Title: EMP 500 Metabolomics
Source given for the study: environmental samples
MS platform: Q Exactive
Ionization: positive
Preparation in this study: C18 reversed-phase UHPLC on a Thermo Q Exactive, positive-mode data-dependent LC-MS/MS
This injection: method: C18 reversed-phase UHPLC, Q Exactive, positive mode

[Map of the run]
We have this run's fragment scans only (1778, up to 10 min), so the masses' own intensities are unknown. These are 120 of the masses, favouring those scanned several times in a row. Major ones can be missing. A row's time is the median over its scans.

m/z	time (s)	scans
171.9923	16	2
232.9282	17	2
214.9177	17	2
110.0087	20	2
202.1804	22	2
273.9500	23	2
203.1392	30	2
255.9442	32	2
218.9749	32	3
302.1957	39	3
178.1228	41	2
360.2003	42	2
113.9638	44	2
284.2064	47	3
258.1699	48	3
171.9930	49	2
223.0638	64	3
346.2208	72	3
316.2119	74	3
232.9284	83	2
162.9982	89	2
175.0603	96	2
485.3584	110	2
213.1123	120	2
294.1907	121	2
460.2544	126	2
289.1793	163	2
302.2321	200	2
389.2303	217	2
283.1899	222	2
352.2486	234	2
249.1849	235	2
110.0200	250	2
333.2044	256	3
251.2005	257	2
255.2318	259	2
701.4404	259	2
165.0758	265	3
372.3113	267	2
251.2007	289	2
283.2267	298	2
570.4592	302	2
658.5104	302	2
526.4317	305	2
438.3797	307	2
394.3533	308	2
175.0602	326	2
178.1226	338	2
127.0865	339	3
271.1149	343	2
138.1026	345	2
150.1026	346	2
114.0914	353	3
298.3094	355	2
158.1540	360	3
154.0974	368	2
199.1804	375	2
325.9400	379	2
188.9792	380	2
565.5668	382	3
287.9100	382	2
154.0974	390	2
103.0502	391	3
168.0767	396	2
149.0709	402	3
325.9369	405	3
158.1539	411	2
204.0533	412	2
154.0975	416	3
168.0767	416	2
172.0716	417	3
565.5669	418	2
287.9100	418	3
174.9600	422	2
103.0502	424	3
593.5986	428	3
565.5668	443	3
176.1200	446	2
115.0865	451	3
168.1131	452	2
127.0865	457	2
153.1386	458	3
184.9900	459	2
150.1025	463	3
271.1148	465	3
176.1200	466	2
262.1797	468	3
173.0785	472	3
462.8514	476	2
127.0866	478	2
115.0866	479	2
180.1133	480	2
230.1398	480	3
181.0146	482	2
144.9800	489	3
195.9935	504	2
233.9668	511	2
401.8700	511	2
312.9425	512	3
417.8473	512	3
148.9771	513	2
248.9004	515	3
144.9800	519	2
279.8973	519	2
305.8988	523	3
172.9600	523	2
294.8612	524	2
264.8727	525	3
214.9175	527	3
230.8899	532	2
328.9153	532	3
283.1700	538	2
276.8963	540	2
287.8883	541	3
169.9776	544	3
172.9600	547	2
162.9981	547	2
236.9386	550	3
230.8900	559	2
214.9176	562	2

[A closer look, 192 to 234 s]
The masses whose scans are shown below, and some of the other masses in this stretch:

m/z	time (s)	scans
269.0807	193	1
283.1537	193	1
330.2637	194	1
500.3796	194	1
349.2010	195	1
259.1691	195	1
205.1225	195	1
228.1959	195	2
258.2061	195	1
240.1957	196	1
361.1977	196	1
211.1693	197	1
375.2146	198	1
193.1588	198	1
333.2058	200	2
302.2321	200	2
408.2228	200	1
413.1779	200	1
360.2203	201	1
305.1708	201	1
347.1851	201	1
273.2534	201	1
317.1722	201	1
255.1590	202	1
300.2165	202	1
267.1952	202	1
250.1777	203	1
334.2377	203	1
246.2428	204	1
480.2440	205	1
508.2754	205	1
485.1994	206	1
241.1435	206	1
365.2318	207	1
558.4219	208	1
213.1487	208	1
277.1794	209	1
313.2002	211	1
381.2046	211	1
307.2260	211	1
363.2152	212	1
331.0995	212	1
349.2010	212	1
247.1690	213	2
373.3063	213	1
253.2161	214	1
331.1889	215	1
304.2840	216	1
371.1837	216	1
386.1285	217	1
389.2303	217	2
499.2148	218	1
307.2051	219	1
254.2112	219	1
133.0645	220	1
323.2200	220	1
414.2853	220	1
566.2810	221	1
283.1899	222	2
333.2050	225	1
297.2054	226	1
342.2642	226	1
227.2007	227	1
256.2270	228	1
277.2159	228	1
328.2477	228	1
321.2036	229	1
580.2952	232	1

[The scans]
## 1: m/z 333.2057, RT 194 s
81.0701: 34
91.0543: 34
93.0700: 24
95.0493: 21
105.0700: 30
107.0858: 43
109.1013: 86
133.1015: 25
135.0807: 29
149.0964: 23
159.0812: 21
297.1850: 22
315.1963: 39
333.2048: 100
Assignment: Composition C20H29O4+; not identified further. Estimated probability 1.00.

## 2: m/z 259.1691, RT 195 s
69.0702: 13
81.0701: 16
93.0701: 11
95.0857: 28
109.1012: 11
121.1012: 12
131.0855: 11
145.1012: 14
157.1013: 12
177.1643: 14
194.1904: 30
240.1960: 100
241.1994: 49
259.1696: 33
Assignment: Composition C17H23O2+; not identified further. Much of the strong signal is not assigned to this ion.

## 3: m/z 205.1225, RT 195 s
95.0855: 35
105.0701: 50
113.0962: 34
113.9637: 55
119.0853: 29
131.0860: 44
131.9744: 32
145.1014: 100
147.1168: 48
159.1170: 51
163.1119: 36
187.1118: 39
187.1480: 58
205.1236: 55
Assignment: Composition C13H17O2+; not identified further. Estimated probability 1.00.

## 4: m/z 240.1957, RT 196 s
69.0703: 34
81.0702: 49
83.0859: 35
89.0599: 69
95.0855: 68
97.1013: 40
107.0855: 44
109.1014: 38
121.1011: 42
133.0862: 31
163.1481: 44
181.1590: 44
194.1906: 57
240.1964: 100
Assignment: Composition C14H26NO2+; not identified further. Estimated probability 0.93.

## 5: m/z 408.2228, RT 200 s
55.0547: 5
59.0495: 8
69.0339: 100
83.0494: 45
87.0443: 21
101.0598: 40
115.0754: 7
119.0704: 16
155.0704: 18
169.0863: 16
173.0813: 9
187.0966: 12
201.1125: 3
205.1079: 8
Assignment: Likely formula C18H30O9 ([M+NH4]+, ion C18H34NO9+). Estimated probability 0.98. Class: Carboxylic acids and derivatives.

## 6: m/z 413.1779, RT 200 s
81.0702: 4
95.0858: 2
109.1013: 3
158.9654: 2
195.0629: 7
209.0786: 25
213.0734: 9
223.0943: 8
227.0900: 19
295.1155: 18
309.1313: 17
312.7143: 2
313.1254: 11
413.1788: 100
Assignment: Appears at about the same time as scan 5, and together they fit one molecule, C18H30O9, as [M+NH4]+ there and [M+Na]+ here. The ion is then C18H30NaO9+.
Candidates for C18H30O9 [M+Na]+, with the chance of each:
  CCOC(=O)CC(C)OC(=O)CC(C)OC(=O)CC(C)OC(=O)CC(C)O (in silico) (0.19)
  something else (0.81)

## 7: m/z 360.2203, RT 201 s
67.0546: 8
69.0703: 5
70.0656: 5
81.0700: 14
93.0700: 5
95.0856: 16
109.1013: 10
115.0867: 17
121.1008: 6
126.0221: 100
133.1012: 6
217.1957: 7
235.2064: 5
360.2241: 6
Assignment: A weak lead: FA 16:2 amide of taurine, C18H33NO4S, [M+H]+. Estimated probability 0.64.

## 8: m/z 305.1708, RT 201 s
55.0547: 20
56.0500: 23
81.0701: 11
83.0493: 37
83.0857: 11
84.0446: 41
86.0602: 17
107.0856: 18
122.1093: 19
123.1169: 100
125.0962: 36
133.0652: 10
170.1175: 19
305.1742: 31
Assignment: Formula only (level 4): C13H24N2O6, [M+H]+.

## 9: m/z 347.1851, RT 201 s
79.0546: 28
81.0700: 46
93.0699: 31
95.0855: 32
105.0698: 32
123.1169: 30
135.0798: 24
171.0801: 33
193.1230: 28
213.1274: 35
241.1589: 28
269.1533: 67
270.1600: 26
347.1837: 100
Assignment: Composition C20H27O5+; not identified further. Estimated probability 1.00.

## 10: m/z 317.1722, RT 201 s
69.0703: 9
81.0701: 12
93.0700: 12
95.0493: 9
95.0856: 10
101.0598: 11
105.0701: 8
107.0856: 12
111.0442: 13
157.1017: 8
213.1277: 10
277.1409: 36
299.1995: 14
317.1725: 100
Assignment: Best ion formula, uncertain: C17H26NaO4+. Estimated probability 0.82.

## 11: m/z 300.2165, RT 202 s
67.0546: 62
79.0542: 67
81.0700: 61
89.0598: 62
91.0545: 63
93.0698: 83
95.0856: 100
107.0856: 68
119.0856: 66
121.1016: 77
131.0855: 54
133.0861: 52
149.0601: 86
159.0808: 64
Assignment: Best ion formula, uncertain: C16H30NO4+. Estimated probability 0.85.

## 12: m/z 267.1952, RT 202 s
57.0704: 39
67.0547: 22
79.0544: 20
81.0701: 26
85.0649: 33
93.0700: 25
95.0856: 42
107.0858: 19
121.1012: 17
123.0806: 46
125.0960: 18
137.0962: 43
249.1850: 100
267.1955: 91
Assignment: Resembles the [M+H-2H2O]+ spectrum of FA 18:2;O3 (m/z 293.2111); the precursor differs by -C2H2. That gives C16H27O3+. Treat the relationship as a lead only.

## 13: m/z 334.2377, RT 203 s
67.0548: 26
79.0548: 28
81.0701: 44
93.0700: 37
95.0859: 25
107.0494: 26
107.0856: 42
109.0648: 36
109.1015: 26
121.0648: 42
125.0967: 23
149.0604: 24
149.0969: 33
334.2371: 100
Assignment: Likely formula C20H28O3 ([M+NH4]+, ion C20H32NO3+). Estimated probability 0.97.

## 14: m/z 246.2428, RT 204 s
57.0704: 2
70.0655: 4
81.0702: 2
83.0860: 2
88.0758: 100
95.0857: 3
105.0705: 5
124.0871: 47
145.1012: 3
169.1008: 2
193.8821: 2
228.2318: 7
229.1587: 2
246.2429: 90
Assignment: Composition C14H32NO2+; not identified further. Estimated probability 1.00.

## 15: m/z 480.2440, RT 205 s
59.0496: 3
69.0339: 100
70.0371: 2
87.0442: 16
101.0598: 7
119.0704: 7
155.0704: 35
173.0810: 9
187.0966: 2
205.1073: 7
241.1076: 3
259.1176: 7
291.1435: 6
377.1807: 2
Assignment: Likely formula C21H34O11 ([M+NH4]+, ion C21H38NO11+). Estimated probability 0.99. Class: Carboxylic acids and derivatives.
Candidates for C21H34O11 [M+NH4]+, with the chance of each:
  COC(=O)CC(C)OC(=O)CC(C)OC(=O)CC(C)OC(=O)CC(C)OC(=O)CC(C)O (in silico) (0.20)
  something else (0.80)

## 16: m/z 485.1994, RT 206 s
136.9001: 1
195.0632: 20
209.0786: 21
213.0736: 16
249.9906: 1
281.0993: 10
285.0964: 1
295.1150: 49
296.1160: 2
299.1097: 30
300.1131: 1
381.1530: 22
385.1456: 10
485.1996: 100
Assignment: Appears at about the same time as scan 15, and together they fit one molecule, C21H34O11, as [M+NH4]+ there and [M+Na]+ here. So this ion is probably C21H34NaO11+.
Candidates for C21H34O11 [M+Na]+, with the chance of each:
  COC(=O)CC(C)OC(=O)CC(C)OC(=O)CC(C)OC(=O)CC(C)OC(=O)CC(C)O (in silico) (0.23)
  something else (0.77)

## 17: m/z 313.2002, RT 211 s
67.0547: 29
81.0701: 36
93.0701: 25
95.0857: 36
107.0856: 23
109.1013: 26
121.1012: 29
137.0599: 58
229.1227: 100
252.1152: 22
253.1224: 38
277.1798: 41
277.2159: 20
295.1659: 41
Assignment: Losses from the precursor: 2 H2O to 277.1798. Likely formula C17H28O5 ([M+H]+, ion C17H29O5+). This scan alone may not settle the call. Estimated probability 0.86.
Candidates for C17H28O5 [M+H]+, with the chance of each:
  11-(2-hydroxy-3,4-dimethyl-5-oxofuran-2-yl)undecanoic acid, CC1=C(C)C(O)(CCCCCCCCCCC(=O)O)OC1=O (0.37)
  something else (0.63)

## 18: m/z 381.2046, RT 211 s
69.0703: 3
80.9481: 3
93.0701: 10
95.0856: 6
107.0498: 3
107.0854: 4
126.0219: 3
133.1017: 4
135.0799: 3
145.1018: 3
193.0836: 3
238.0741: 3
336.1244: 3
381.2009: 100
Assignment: Low-mass fragments fit 133.1017 C10H13+, 107.0854 C8H11+, 107.0498 C7H7O+, 95.0856 C7H11+, 93.0701 C7H9+. No formula scored well. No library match.

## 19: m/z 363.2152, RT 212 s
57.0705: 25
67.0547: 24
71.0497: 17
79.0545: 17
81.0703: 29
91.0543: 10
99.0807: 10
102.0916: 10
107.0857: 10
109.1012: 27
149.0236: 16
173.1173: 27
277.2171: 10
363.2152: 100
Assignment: Likely formula C19H32O5 ([M+Na]+, ion C19H32NaO5+). Estimated probability 0.72.

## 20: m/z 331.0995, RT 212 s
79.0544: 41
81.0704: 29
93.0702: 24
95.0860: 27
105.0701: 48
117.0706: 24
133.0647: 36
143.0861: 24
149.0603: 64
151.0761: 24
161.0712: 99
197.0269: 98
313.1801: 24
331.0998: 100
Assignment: Composition C18H19O4S+; not identified further. Estimated probability 0.96.

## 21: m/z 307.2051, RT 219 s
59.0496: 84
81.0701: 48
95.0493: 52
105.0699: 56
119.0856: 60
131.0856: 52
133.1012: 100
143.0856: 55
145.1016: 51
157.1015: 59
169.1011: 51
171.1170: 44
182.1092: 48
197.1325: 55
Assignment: Best ion formula, uncertain: C22H27O+. Estimated probability 0.81.

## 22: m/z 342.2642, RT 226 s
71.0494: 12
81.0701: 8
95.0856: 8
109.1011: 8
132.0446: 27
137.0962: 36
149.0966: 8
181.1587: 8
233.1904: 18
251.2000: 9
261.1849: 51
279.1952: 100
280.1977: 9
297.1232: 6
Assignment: Composition C19H36NO4+; not identified further. Estimated probability 1.00.

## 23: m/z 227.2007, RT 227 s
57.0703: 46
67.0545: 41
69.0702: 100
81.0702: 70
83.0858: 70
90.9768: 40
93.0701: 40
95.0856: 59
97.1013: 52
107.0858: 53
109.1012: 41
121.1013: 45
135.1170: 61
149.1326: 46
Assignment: Composition C14H27O2+; not identified further. Estimated probability 1.00.

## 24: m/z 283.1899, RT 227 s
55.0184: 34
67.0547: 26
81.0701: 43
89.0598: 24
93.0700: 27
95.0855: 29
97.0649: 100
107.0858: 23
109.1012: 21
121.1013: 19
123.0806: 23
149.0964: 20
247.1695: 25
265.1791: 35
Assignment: Likely formula C16H26O4 ([M+H]+, ion C16H27O4+). Estimated probability 0.78.

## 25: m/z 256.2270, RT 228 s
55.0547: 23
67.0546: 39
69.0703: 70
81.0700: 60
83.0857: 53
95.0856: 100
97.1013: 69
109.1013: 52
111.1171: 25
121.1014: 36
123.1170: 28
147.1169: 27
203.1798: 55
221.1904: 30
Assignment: Composition C15H30NO2+; not identified further. Estimated probability 1.00.

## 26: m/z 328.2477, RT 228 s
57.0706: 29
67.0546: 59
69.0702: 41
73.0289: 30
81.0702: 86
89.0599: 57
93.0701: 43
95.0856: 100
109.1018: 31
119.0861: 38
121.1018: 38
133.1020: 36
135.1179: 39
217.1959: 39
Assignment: Likely formula C18H30O4 ([M+NH4]+, ion C18H34NO4+). Estimated probability 0.97.

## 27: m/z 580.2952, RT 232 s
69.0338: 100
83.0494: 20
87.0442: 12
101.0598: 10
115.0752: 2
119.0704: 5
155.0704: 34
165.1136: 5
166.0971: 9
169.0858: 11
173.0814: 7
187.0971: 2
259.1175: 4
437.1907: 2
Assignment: Likely formula C26H42O13 ([M+NH4]+, ion C26H46NO13+). Estimated probability 0.96.

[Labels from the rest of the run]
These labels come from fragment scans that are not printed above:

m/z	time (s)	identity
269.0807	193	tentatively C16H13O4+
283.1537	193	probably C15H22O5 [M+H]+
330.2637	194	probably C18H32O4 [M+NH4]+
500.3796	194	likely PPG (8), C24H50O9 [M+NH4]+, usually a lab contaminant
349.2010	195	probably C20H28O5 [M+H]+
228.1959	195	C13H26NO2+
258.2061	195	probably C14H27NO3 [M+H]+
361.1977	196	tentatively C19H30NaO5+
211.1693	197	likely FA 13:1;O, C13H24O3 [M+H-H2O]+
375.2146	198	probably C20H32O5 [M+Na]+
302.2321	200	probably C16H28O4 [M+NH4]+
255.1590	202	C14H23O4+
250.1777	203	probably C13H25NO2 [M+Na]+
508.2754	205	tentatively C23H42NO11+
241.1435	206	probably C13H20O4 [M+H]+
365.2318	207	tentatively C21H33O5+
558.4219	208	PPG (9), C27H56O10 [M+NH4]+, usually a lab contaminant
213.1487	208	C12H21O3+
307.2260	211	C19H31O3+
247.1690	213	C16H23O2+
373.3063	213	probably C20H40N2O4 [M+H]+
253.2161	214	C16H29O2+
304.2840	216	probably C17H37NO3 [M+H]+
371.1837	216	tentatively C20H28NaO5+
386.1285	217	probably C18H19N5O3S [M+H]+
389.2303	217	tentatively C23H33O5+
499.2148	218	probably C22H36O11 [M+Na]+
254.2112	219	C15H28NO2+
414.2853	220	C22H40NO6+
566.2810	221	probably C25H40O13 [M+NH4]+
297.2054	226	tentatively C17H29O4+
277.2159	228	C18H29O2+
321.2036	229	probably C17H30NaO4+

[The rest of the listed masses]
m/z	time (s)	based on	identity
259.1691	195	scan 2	probably C17H23O2+ (the spectrum may be mixed)
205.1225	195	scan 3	C13H17O2+
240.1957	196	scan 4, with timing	probably [M+H-H2O]+ of the molecule that gives 258.2061 (C14H27NO3)
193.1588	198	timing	probably [M+H-2H2O]+ of the molecule that gives 211.1693 (likely FA 13:1;O)
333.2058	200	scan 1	C20H29O4+
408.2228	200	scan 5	probably C18H30O9 [M+NH4]+
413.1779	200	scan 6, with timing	probably [M+Na]+ of the molecule that gives 408.2228 (C18H30O9)
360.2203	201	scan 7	tentatively FA 16:2 amide of taurine, C18H33NO4S [M+H]+
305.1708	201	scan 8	probably C13H24N2O6 [M+H]+
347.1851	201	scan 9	C20H27O5+
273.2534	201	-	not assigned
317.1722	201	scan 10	tentatively C17H26NaO4+
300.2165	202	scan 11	tentatively C16H30NO4+
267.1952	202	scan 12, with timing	probably [M+H-H2O]+ of the molecule that gives 302.2321 (C16H28O4)
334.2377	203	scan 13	probably C20H28O3 [M+NH4]+
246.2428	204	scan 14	C14H32NO2+
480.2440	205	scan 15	probably C21H34O11 [M+NH4]+
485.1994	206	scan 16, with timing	probably [M+Na]+ of the molecule that gives 480.2440 (C21H34O11)
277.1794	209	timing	probably [M+H-2H2O]+ of the molecule that gives 313.2002 (C17H28O5)
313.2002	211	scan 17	probably C17H28O5 [M+H]+
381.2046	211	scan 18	not assigned
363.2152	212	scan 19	probably C19H32O5 [M+Na]+
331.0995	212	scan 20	C18H19O4S+
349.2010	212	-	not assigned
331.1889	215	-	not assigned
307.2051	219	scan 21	tentatively C22H27O+
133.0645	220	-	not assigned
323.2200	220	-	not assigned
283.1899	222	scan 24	probably C16H26O4 [M+H]+
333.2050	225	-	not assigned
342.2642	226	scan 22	C19H36NO4+
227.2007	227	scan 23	C14H27O2+
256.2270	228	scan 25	C15H30NO2+
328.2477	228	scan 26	probably C18H30O4 [M+NH4]+
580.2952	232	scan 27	probably C26H42O13 [M+NH4]+

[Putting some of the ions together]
- At 195 s, 2 masses probably come from one molecule, C14H27NO3: 258.2061 [M+H]+ and 240.1957 [M+H-H2O]+.
- At 197 s, 2 masses probably come from one molecule, likely FA 13:1;O (C13H24O3): 211.1693 [M+H-H2O]+ and 193.1588 [M+H-2H2O]+.
- At 200 s, 2 masses probably come from one molecule, C16H28O4: 302.2321 [M+NH4]+ and 267.1952 [M+H-H2O]+.
- At 200 s, 2 masses probably come from one molecule, C18H30O9: 408.2228 [M+NH4]+ and 413.1779 [M+Na]+.
- At 205 s, 2 masses probably come from one molecule, C21H34O11: 480.2440 [M+NH4]+ and 485.1994 [M+Na]+.
- At 211 s, 2 masses probably come from one molecule, C17H28O5: 313.2002 [M+H]+ and 277.1794 [M+H-2H2O]+.